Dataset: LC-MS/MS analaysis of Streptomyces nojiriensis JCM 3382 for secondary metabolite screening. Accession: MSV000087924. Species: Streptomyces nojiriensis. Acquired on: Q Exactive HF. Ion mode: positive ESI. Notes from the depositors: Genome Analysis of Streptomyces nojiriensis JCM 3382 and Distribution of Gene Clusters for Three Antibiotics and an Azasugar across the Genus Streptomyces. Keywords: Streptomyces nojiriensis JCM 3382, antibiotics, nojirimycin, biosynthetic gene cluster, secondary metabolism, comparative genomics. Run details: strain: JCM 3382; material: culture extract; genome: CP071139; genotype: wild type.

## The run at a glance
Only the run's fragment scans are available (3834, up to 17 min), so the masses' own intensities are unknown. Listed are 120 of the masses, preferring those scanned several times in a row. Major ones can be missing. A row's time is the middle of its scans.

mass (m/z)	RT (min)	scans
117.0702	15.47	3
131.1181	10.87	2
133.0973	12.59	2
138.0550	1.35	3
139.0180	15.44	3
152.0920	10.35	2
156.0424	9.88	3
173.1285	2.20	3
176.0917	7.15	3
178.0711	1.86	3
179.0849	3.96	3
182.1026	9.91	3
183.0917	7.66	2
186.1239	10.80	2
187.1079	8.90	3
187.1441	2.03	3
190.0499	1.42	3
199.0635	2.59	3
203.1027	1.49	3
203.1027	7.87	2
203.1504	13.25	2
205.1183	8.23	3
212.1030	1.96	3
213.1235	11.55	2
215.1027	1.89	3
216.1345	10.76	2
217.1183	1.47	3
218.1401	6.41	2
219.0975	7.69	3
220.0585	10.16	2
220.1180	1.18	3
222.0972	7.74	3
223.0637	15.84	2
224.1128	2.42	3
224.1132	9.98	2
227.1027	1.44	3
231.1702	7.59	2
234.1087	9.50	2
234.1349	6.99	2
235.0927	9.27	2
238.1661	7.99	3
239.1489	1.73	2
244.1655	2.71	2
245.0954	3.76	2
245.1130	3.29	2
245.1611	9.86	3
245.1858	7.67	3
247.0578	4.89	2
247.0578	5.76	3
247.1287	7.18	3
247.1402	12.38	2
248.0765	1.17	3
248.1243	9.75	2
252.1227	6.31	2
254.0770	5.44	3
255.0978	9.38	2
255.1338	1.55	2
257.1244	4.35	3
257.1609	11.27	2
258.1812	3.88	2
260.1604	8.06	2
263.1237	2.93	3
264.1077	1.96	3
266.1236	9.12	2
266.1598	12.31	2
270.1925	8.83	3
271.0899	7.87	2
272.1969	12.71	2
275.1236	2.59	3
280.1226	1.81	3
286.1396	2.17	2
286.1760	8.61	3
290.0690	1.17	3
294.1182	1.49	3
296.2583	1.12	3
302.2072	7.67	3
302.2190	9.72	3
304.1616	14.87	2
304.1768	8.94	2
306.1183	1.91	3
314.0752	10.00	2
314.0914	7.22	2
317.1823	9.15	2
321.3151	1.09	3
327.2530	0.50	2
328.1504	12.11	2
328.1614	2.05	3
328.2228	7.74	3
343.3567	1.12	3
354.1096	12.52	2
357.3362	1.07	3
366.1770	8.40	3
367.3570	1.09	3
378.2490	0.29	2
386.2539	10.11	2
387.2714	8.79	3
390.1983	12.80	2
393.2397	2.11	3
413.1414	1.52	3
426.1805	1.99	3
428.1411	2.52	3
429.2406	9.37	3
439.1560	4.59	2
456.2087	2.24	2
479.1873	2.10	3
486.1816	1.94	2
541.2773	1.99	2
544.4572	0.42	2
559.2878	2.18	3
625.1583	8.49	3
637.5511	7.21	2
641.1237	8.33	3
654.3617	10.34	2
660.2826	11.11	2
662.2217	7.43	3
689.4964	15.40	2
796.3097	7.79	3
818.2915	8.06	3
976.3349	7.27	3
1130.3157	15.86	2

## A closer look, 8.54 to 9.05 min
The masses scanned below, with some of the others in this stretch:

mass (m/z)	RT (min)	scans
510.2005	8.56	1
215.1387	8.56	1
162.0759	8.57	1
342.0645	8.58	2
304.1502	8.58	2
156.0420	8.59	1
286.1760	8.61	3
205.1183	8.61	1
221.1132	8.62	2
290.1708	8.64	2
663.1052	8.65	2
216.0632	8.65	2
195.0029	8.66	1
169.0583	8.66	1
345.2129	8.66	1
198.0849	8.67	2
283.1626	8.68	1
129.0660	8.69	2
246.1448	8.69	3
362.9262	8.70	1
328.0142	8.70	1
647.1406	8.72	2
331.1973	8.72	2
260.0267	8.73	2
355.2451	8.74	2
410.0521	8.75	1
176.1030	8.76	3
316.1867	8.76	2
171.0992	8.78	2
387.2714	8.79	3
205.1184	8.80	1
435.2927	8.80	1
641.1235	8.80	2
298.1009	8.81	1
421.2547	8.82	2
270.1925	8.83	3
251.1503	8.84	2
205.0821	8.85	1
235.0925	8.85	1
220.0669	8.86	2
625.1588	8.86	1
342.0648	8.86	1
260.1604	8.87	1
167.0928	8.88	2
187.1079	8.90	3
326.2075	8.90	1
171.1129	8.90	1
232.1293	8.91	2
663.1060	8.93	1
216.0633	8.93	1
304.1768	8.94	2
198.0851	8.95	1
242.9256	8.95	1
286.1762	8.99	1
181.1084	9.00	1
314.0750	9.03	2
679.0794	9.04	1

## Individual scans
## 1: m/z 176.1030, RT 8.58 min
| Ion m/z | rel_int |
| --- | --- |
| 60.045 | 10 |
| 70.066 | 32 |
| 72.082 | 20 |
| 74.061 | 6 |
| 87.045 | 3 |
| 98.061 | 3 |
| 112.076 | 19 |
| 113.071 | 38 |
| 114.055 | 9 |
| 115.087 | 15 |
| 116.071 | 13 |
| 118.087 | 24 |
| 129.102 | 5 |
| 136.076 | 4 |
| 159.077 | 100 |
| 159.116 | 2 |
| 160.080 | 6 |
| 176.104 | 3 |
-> Best structure, with high confidence: Citrulline, NC(=O)NCCCC(N)C(=O)O (C6H13N3O3, [M+H]+). Confidence 0.92. Likely class: Carboxylic acids and derivatives.
Chance of each structure for C6H13N3O3 [M+H]+: Citrulline, NC(=O)NCCCC(N)C(=O)O (0.92); something else (0.08)
Peaks: 176.104 precursor; 159.077 C6H11N2O3+ loss of NH3; 118.087 C5H12NO2+ from *CCCC(N)C(=O)O; 116.071 C5H10NO2+ from *CCCC(N)C(=O)O; 115.087 C5H11N2O+ loss of CH3NO2; 114.055 C5H8NO2+ loss of CH6N2O; 113.071 C5H9N2O+ loss of CH5NO2; 74.061 C3H8NO+; 72.082 C4H10N+; 70.066 C4H8N+; 60.045 C2H6NO+

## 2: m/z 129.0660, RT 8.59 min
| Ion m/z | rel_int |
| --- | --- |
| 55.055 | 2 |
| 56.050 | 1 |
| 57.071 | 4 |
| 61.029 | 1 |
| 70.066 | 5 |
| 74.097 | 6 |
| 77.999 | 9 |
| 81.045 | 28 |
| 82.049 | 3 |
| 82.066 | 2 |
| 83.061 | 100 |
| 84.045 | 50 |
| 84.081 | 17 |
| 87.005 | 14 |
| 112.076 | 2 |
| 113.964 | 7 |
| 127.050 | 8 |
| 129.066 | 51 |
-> The ion is C5H9N2O2+. Confidence 1.00. Likely class: Carboxylic acids and derivatives.
Peaks: 129.066 precursor; 84.045 C4H6NO+ loss of CH3NO; 83.061 C4H7N2+ loss of CH2O2; 81.045 C4H5N2+ loss of CH4O2; 70.066 C4H8N+ loss of CHNO2; 57.071 C4H9+ loss of CN2O2

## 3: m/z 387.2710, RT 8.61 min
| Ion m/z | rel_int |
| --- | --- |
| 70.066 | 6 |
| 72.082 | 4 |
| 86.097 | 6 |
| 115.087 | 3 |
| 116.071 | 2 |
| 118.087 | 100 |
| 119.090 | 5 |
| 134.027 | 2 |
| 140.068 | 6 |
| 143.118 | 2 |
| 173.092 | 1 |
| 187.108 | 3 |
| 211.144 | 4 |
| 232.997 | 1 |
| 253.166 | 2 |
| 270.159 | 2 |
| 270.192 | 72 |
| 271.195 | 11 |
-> Tentative composition C17H35N6O4+. Confidence 0.64.
Peaks: 270.192 C12H24N5O2+; 211.144 C11H19N2O2+; 118.087 C5H12NO2+; 86.097 C5H12N+; 72.082 C4H10N+; 70.066 C4H8N+

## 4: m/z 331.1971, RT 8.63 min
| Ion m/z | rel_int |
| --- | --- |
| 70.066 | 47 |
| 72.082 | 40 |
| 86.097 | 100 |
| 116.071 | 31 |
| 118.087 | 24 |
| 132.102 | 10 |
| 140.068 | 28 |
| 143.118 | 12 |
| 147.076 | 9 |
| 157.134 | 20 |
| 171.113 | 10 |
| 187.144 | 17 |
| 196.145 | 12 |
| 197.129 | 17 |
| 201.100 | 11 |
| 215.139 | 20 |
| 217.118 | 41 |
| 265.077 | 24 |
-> Fragments with one fitting formula: 171.113 C8H15N2O2+, 157.134 C8H17N2O+, 147.076 C5H11N2O3+, 143.118 C7H15N2O+, 132.102 C6H14NO2+, 118.087 C5H12NO2+, 116.071 C5H10NO2+, 86.097 C5H12N+.

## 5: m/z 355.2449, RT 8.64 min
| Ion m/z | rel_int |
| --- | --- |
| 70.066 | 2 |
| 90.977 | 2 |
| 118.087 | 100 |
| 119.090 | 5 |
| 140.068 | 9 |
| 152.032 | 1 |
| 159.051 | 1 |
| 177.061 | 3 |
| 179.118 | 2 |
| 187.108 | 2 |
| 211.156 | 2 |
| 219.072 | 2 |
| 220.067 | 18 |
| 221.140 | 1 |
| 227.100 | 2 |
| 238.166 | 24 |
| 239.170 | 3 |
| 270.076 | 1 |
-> Fragments with one fitting formula: 118.087 C5H12NO2+.

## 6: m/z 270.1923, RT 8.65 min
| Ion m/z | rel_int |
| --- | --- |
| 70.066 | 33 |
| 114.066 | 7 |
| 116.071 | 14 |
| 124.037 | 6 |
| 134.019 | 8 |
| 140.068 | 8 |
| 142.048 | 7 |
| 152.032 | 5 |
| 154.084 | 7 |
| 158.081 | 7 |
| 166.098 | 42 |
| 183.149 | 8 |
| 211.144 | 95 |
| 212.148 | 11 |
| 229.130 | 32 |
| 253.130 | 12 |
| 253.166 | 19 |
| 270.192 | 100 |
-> Tentative composition C12H24N5O2+. Confidence 0.71. Likely class: Carboxylic acids and derivatives.
Chance of each structure for C12H23N5O2 [M+H]+: cyclo(L-Leu-Arg), CC(C)CC1NC(=O)C(CCCNC(=N)N)NC1=O (0.20); something else (0.80)
Peaks: 270.192 precursor; 253.166 C12H21N4O2+ loss of NH3; 211.144 C11H19N2O2+ loss of CH5N3; 183.149 C10H19N2O+ loss of C2H5N3O; 166.098 C8H12N3O+; 116.071 C5H10NO2+; 114.066 C4H8N3O+; 70.066 C4H8N+

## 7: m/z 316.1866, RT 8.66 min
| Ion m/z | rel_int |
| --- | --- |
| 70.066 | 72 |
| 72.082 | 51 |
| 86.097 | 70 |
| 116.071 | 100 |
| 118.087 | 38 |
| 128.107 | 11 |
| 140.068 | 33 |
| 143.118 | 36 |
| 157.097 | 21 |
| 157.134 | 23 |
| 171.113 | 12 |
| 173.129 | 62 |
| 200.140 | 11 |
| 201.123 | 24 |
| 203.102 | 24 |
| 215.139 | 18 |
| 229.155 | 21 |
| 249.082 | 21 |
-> Tentatively Leu-Ser-Pro, CC(C)CC(N)C(=O)NC(CO)C(=O)N1CCCC1C(=O)O or a related isomer (C14H25N3O5, [M+H]+). Confidence 0.51.
Chance of each structure for C14H25N3O5 [M+H]+: Leu-Ser-Pro, CC(C)CC(N)C(=O)NC(CO)C(=O)N1CCCC1C(=O)O (0.08); Ser-Ile-Pro, CCC(C)C(NC(=O)C(N)CO)C(=O)N1CCCC1C(=O)O (0.06); Ser-Leu-Pro, CC(C)CC(NC(=O)C(N)CO)C(=O)N1CCCC1C(=O)O (0.06); something else (0.80)
Peaks: 229.155 C11H21N2O3+ loss of C3H5NO2; 215.139 C10H19N2O3+; 201.123 C9H17N2O3+; 200.140 C9H18N3O2+; 173.129 C8H17N2O2+; 171.113 C8H15N2O2+; 157.134 C8H17N2O+; 157.097 C7H13N2O2+; 143.118 C7H15N2O+; 128.107 C7H14NO+; 118.087 C5H12NO2+; 116.071 C5H10NO2+; 86.097 C5H12N+; 72.082 C4H10N+; 70.066 C4H8N+

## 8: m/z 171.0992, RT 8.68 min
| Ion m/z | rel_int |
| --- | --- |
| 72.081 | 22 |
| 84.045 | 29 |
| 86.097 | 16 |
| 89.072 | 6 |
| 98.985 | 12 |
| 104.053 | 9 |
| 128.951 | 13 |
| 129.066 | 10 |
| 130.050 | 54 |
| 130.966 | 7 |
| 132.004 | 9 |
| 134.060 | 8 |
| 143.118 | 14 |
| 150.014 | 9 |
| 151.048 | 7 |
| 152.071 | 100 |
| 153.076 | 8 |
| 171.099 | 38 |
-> Fragments with one fitting formula: 129.066 C5H9N2O2+.

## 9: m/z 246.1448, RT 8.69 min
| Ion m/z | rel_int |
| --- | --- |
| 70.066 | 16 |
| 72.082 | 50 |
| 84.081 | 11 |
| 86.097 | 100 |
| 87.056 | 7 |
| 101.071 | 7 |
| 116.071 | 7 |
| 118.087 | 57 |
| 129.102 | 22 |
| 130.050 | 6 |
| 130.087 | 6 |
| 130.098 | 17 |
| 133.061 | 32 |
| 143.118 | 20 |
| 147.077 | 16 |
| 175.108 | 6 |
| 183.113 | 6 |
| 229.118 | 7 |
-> Ion C10H20N3O4+, likely [M+H]+ of C10H19N3O4; structure open. Confidence 0.92. Likely class: Carboxylic acids and derivatives.
Peaks: 229.118 C10H17N2O4+ loss of NH3; 183.113 C9H15N2O2+ loss of CH5NO2; 175.108 C7H15N2O3+ loss of C3H5NO; 147.077 C5H11N2O3+ loss of C5H9NO; 143.118 C7H15N2O+; 133.061 C4H9N2O3+; 130.098 C5H12N3O+; 130.087 C6H12NO2+; 130.050 C5H8NO3+; 129.102 C6H13N2O+; 118.087 C5H12NO2+; 116.071 C5H10NO2+; 101.071 C4H9N2O+; 87.056 C3H7N2O+; 86.097 C5H12N+; 84.081 C5H10N+; 72.082 C4H10N+; 70.066 C4H8N+

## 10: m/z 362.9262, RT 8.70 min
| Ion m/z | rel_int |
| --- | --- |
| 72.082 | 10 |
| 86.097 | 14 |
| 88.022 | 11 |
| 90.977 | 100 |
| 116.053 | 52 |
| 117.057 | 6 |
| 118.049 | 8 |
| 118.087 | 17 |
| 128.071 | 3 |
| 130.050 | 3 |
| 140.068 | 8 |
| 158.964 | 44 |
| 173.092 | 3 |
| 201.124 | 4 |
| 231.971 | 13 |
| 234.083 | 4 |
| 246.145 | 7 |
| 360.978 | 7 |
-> Reads as salt cluster ion. Confidence 0.80.

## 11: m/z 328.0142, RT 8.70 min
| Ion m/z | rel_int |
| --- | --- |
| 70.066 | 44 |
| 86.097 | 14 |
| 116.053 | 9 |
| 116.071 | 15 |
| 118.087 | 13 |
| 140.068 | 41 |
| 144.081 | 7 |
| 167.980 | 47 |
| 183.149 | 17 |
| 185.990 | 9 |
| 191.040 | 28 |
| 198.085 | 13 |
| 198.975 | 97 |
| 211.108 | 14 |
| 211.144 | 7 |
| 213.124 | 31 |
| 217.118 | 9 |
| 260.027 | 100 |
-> Fragments with one fitting formula: 144.081 C10H10N+, 118.087 C5H12NO2+, 116.071 C5H10NO2+, 86.097 C5H12N+.

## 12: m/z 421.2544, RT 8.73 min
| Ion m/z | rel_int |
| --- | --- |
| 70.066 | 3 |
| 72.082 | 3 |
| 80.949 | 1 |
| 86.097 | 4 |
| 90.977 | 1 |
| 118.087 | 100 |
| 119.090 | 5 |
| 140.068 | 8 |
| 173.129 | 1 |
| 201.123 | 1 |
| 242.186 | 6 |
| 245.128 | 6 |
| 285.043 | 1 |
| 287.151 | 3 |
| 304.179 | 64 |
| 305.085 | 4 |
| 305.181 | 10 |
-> Fragments with one fitting formula: 118.087 C5H12NO2+. Tentative formulas, best first: C19H37N2O8+ 0.26.

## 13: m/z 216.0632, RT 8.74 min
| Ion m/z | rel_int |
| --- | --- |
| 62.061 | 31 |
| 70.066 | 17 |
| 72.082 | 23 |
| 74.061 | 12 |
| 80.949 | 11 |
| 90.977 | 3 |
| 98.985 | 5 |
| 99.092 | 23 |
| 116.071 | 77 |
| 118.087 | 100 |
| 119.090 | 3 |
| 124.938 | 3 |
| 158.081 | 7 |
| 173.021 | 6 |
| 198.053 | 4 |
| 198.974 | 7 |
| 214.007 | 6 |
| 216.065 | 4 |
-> Tentatively glycerol-3-phosphoethanolamine, NCCOP(=O)(O)OCC(O)CO or a related isomer (C5H14NO6P, [M+H]+). Confidence 0.51.
Chance of each structure for C5H14NO6P [M+H]+: glycerol-3-phosphoethanolamine, NCCOP(=O)(O)OCC(O)CO (0.33); something else (0.67)
Peaks: 216.065 precursor; 173.021 C3H10O6P+ loss of C2H5N; 118.087 C5H12NO2+ loss of H3PO4; 116.071 C5H10NO2+; 98.985 H4O4P+; 74.061 C3H8NO+; 72.082 C4H10N+; 70.066 C4H8N+; 62.061 C2H8NO+

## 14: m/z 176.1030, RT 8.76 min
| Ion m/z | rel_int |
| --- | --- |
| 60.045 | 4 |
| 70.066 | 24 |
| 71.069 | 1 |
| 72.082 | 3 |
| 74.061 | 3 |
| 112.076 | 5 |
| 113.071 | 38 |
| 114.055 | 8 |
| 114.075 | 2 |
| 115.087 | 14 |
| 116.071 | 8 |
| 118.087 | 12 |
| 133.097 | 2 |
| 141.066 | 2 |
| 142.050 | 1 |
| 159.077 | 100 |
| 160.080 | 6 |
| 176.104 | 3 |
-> Citrulline, C6H13N3O3, [M+H]+, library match (level 2). SMILES NC(=O)NCCCC(N)C(=O)O. Class: Carboxylic acids and derivatives.
Peaks: 176.104 precursor; 159.077 C6H11N2O3+ loss of NH3; 141.066 C6H9N2O2+ loss of H2O + NH3; 133.097 C5H13N2O2+ loss of HNCO; 118.087 C5H12NO2+ from *CCCC(N)C(=O)O; 116.071 C5H10NO2+ from *CCCC(N)C(=O)O; 115.087 C5H11N2O+ loss of CH3NO2; 114.055 C5H8NO2+ loss of CH6N2O; 113.071 C5H9N2O+ loss of CH5NO2; 70.066 C4H8N+

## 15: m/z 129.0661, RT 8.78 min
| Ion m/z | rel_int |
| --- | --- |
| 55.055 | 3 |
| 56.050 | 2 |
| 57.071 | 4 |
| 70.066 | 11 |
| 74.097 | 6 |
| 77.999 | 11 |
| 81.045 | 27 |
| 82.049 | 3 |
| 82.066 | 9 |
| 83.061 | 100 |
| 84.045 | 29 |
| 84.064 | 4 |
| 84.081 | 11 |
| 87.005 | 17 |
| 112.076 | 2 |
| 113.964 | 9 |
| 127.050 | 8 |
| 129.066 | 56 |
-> The ion is C5H9N2O2+. Confidence 1.00.
Peaks: 129.066 precursor; 84.045 C4H6NO+ loss of CH3NO; 83.061 C4H7N2+ loss of CH2O2; 81.045 C4H5N2+ loss of CH4O2; 70.066 C4H8N+ loss of CHNO2

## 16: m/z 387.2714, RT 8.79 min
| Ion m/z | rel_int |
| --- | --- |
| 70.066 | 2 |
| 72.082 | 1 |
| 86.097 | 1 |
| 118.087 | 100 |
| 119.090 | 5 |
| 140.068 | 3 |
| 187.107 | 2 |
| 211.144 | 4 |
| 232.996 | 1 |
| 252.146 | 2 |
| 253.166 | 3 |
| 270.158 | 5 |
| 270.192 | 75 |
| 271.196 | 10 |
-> Tentative composition C17H35N6O4+. Confidence 0.64.
Peaks: 270.192 C12H24N5O2+; 211.144 C11H19N2O2+; 118.087 C5H12NO2+

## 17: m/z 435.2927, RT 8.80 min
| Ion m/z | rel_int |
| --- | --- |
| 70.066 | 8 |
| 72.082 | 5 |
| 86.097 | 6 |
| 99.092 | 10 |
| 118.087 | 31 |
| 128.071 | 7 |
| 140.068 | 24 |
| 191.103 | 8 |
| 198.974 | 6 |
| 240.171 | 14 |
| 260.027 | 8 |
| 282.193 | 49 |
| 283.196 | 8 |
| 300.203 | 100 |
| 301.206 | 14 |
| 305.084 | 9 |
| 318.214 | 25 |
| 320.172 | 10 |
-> Fragments with one fitting formula: 128.071 C6H10NO2+, 118.087 C5H12NO2+, 99.092 C5H11N2+, 86.097 C5H12N+. Tentative formulas, best first: C18H39N6O6+ 0.28.

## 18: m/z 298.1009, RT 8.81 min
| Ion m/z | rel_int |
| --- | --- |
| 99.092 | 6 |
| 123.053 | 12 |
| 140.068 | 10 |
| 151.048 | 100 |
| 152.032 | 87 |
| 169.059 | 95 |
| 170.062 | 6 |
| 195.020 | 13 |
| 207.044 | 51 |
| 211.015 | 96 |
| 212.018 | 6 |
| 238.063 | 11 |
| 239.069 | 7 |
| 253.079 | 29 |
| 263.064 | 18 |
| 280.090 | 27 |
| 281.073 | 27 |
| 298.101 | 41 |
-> Likely gamma-Glutamylglutamine, NC(=O)CCC(NC(=O)CCC(N)C(=O)O)C(=O)O (C10H17N3O6, [M+Na]+). Confidence 0.80. Likely class: Carboxylic acids and derivatives.
Chance of each structure for C10H17N3O6 [M+Na]+: gamma-Glutamylglutamine, NC(=O)CCC(NC(=O)CCC(N)C(=O)O)C(=O)O (0.80); something else (0.20)
Peaks: 298.101 precursor; 280.090 C10H15N3NaO5+ loss of H2O; 253.079 C9H14N2NaO5+ loss of CH3NO; 169.059 C5H10N2NaO3+; 152.032 C5H7NNaO3+; 151.048 C5H8N2NaO2+; 140.068 C5H11NNaO2+; 123.053 C4H8N2NaO+; 99.092 C5H11N2+

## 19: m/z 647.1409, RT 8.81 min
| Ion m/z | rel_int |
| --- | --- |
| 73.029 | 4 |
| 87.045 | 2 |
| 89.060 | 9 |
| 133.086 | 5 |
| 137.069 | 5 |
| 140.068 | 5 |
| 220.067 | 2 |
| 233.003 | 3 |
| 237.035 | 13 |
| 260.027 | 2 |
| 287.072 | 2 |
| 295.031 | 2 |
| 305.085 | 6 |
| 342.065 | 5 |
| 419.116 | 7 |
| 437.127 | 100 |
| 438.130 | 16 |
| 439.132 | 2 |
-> Fragments with one fitting formula: 133.086 C6H13O3+, 89.060 C4H9O2+.

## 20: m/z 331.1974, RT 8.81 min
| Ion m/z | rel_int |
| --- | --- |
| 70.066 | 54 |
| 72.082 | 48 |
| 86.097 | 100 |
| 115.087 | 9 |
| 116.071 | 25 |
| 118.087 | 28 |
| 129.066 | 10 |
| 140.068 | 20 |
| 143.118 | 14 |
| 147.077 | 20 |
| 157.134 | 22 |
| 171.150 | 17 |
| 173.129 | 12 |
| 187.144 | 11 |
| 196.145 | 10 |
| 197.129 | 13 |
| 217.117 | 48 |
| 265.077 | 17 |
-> Tentative composition C14H27N4O5+. This spectrum alone may not be enough to confirm it. Confidence 0.79.
Peaks: 197.129 C10H17N2O2+; 196.145 C10H18N3O+; 187.144 C9H19N2O2+; 173.129 C8H17N2O2+; 171.150 C9H19N2O+; 157.134 C8H17N2O+; 147.077 C5H11N2O3+; 143.118 C7H15N2O+; 129.066 C5H9N2O2+; 118.087 C5H12NO2+; 116.071 C5H10NO2+; 115.087 C5H11N2O+; 86.097 C5H12N+; 72.082 C4H10N+; 70.066 C4H8N+

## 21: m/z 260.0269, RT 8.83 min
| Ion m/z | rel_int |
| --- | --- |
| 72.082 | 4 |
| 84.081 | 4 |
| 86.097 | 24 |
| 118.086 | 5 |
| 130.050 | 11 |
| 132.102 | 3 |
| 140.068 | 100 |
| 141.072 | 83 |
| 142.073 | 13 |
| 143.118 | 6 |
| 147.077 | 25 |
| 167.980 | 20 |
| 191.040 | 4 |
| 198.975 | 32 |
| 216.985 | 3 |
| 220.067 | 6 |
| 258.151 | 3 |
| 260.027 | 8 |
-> Appears at about the same time as scan 13, and the two masses fit one molecule, C5H14NO6P, as [M+H]+ there and [M+2Na-H]+ here. Going by this scan only: No confident match or formula.

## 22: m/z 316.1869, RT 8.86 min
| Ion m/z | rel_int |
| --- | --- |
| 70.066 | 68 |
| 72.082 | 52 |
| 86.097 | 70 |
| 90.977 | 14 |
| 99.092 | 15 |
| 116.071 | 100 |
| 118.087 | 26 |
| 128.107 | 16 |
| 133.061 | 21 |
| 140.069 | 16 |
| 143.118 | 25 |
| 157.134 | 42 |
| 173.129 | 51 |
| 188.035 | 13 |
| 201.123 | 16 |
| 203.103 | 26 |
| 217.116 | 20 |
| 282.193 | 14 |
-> Ion C14H26N3O5+, likely [M+H]+ of C14H25N3O5; structure open. Confidence 0.99.
Chance of each structure for C14H25N3O5 [M+H]+: Leu-Ser-Pro, CC(C)CC(N)C(=O)NC(CO)C(=O)N1CCCC1C(=O)O (0.07); Ser-Leu-Pro, CC(C)CC(NC(=O)C(N)CO)C(=O)N1CCCC1C(=O)O (0.06); something else (0.87)
Peaks: 203.103 C8H15N2O4+; 173.129 C8H17N2O2+; 157.134 C8H17N2O+; 143.118 C7H15N2O+; 133.061 C4H9N2O3+; 128.107 C7H14NO+; 118.087 C5H12NO2+; 116.071 C5H10NO2+; 99.092 C5H11N2+; 86.097 C5H12N+; 72.082 C4H10N+; 70.066 C4H8N+

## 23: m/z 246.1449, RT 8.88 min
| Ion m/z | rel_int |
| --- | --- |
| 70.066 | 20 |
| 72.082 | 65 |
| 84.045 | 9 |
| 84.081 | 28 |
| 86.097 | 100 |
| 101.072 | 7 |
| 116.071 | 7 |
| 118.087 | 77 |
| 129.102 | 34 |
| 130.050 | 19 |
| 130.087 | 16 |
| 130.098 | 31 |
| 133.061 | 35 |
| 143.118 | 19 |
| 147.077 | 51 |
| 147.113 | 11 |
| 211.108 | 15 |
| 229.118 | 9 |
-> Ion C10H20N3O4+, likely [M+H]+ of C10H19N3O4; structure open. Confidence 0.92. Likely class: Carboxylic acids and derivatives. This scan alone may not settle the call.
Peaks: 229.118 C10H17N2O4+ loss of NH3; 211.108 C10H15N2O3+ loss of H2O + NH3; 147.113 C6H15N2O2+ loss of C4H5NO2; 147.077 C5H11N2O3+ loss of C5H9NO; 143.118 C7H15N2O+; 133.061 C4H9N2O3+; 130.098 C5H12N3O+; 130.087 C6H12NO2+; 130.050 C5H8NO3+; 129.102 C6H13N2O+; 118.087 C5H12NO2+; 116.071 C5H10NO2+; 101.072 C4H9N2O+; 86.097 C5H12N+; 84.081 C5H10N+; 84.045 C4H6NO+; 72.082 C4H10N+; 70.066 C4H8N+

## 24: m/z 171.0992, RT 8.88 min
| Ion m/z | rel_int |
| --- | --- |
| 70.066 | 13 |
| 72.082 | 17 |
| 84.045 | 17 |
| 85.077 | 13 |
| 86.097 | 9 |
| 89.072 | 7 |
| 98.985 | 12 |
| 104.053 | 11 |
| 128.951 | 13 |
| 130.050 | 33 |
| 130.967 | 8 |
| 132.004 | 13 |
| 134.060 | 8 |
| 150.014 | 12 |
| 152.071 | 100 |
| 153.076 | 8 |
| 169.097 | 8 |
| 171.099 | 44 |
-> Not annotated.

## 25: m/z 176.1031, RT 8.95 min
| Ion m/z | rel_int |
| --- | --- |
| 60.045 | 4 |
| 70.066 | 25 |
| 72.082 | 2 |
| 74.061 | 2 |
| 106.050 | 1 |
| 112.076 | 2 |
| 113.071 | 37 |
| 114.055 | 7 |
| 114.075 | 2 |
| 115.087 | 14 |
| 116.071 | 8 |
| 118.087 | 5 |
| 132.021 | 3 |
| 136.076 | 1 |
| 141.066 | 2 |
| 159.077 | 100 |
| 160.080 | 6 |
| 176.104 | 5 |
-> C6H13N3O3, seen as [M+H]+. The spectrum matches Citrulline, NC(=O)NCCCC(N)C(=O)O (MSI level 2). Class: Organic acids and derivatives > Carboxylic acids and derivatives.
Peaks: 176.104 precursor; 159.077 C6H11N2O3+ loss of NH3; 141.066 C6H9N2O2+ loss of H2O + NH3; 116.071 C5H10NO2+ from *CCCC(N)C(=O)O; 115.087 C5H11N2O+ loss of CH3NO2; 114.055 C5H8NO2+ loss of CH6N2O; 113.071 C5H9N2O+ loss of CH5NO2; 70.066 C4H8N+

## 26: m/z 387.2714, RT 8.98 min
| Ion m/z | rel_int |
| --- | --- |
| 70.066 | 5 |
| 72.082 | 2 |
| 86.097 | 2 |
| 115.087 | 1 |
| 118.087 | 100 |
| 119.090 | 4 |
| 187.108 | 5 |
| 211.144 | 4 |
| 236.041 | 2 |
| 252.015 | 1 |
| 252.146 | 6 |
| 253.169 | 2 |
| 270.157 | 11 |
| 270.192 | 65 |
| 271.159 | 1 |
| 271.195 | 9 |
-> Tentative composition C17H35N6O4+. Confidence 0.64.
Peaks: 270.192 C12H24N5O2+; 270.157 C11H20N5O3+; 211.144 C11H19N2O2+; 187.108 C8H15N2O3+; 118.087 C5H12NO2+; 70.066 C4H8N+

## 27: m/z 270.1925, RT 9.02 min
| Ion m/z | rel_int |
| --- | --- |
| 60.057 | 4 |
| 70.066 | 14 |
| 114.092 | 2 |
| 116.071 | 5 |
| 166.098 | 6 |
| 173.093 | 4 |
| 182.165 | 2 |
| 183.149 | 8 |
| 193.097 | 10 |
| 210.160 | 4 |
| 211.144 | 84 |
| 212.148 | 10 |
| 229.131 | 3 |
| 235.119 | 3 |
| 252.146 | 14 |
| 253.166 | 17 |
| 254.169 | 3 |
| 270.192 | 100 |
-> Ion C12H24N5O2+, likely [M+H]+ of C12H23N5O2; structure open. Confidence 0.94. Likely class: Carboxylic acids and derivatives.
Chance of each structure for C12H23N5O2 [M+H]+: cyclo(L-Leu-Arg), CC(C)CC1NC(=O)C(CCCNC(=N)N)NC1=O (0.36); CCC(C)C1NC(=O)C(CCCNC(=N)N)NC1=O (in silico) (0.08); something else (0.56)
Peaks: 270.192 precursor; 253.166 C12H21N4O2+ loss of NH3; 211.144 C11H19N2O2+ loss of CH5N3; 210.160 C11H20N3O+ loss of CH4N2O; 183.149 C10H19N2O+ loss of C2H5N3O; 166.098 C8H12N3O+; 116.071 C5H10NO2+; 70.066 C4H8N+

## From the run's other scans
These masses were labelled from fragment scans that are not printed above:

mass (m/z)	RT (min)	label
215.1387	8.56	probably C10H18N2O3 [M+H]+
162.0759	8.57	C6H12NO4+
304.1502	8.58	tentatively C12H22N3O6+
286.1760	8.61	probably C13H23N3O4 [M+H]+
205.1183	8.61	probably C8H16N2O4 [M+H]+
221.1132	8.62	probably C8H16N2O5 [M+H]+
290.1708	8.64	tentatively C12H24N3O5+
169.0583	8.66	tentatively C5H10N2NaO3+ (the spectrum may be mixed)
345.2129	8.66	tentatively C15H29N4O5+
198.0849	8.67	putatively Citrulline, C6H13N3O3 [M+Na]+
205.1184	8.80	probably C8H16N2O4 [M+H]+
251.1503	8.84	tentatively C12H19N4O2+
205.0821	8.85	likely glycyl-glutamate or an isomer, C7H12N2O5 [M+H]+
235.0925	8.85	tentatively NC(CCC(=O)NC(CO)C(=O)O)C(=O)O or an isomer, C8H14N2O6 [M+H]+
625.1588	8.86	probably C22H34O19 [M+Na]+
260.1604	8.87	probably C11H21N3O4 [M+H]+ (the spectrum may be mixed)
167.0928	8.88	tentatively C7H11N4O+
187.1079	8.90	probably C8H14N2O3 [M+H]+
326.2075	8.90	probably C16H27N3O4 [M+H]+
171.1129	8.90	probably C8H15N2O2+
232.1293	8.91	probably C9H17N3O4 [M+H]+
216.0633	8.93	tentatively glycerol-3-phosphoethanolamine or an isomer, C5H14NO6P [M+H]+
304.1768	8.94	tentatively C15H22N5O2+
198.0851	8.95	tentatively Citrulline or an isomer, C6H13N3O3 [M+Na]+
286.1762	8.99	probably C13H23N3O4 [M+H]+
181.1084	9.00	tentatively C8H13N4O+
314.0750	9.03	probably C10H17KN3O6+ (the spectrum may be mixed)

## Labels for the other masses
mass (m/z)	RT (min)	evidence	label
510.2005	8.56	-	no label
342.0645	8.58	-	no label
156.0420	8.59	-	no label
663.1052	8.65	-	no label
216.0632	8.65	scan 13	tentatively glycerol-3-phosphoethanolamine or an isomer, C5H14NO6P [M+H]+
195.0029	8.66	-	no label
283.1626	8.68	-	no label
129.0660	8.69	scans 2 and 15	C5H9N2O2+
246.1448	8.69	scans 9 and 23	probably C10H19N3O4 [M+H]+
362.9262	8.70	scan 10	probably a salt cluster ion
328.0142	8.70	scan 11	no label
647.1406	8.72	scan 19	no label
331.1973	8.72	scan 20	tentatively C14H27N4O5+
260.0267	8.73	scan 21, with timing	probably [M+2Na-H]+ of the molecule that gives 216.0632 (tentatively glycerol-3-phosphoethanolamine or an isomer)
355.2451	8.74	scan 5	no label
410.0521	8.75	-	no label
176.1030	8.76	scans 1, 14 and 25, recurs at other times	Citrulline, C6H13N3O3 [M+H]+ (perhaps background, or a peak's tail)
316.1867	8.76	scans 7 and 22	tentatively Leu-Ser-Pro or an isomer, C14H25N3O5 [M+H]+
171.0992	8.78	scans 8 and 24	no label
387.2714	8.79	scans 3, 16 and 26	tentatively C17H35N6O4+
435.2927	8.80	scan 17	no label
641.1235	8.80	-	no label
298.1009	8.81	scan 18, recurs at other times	likely gamma-Glutamylglutamine, C10H17N3O6 [M+Na]+ (perhaps background, or a peak's tail)
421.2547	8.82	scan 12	no label
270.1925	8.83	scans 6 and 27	probably C12H23N5O2 [M+H]+
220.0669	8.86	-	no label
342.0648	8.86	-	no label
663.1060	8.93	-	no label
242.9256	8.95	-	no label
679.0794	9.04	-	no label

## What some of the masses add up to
- At 8.65 min, 2 masses probably come from one molecule, tentatively glycerol-3-phosphoethanolamine or an isomer (C5H14NO6P): 216.0632 [M+H]+ and 260.0267 [M+2Na-H]+.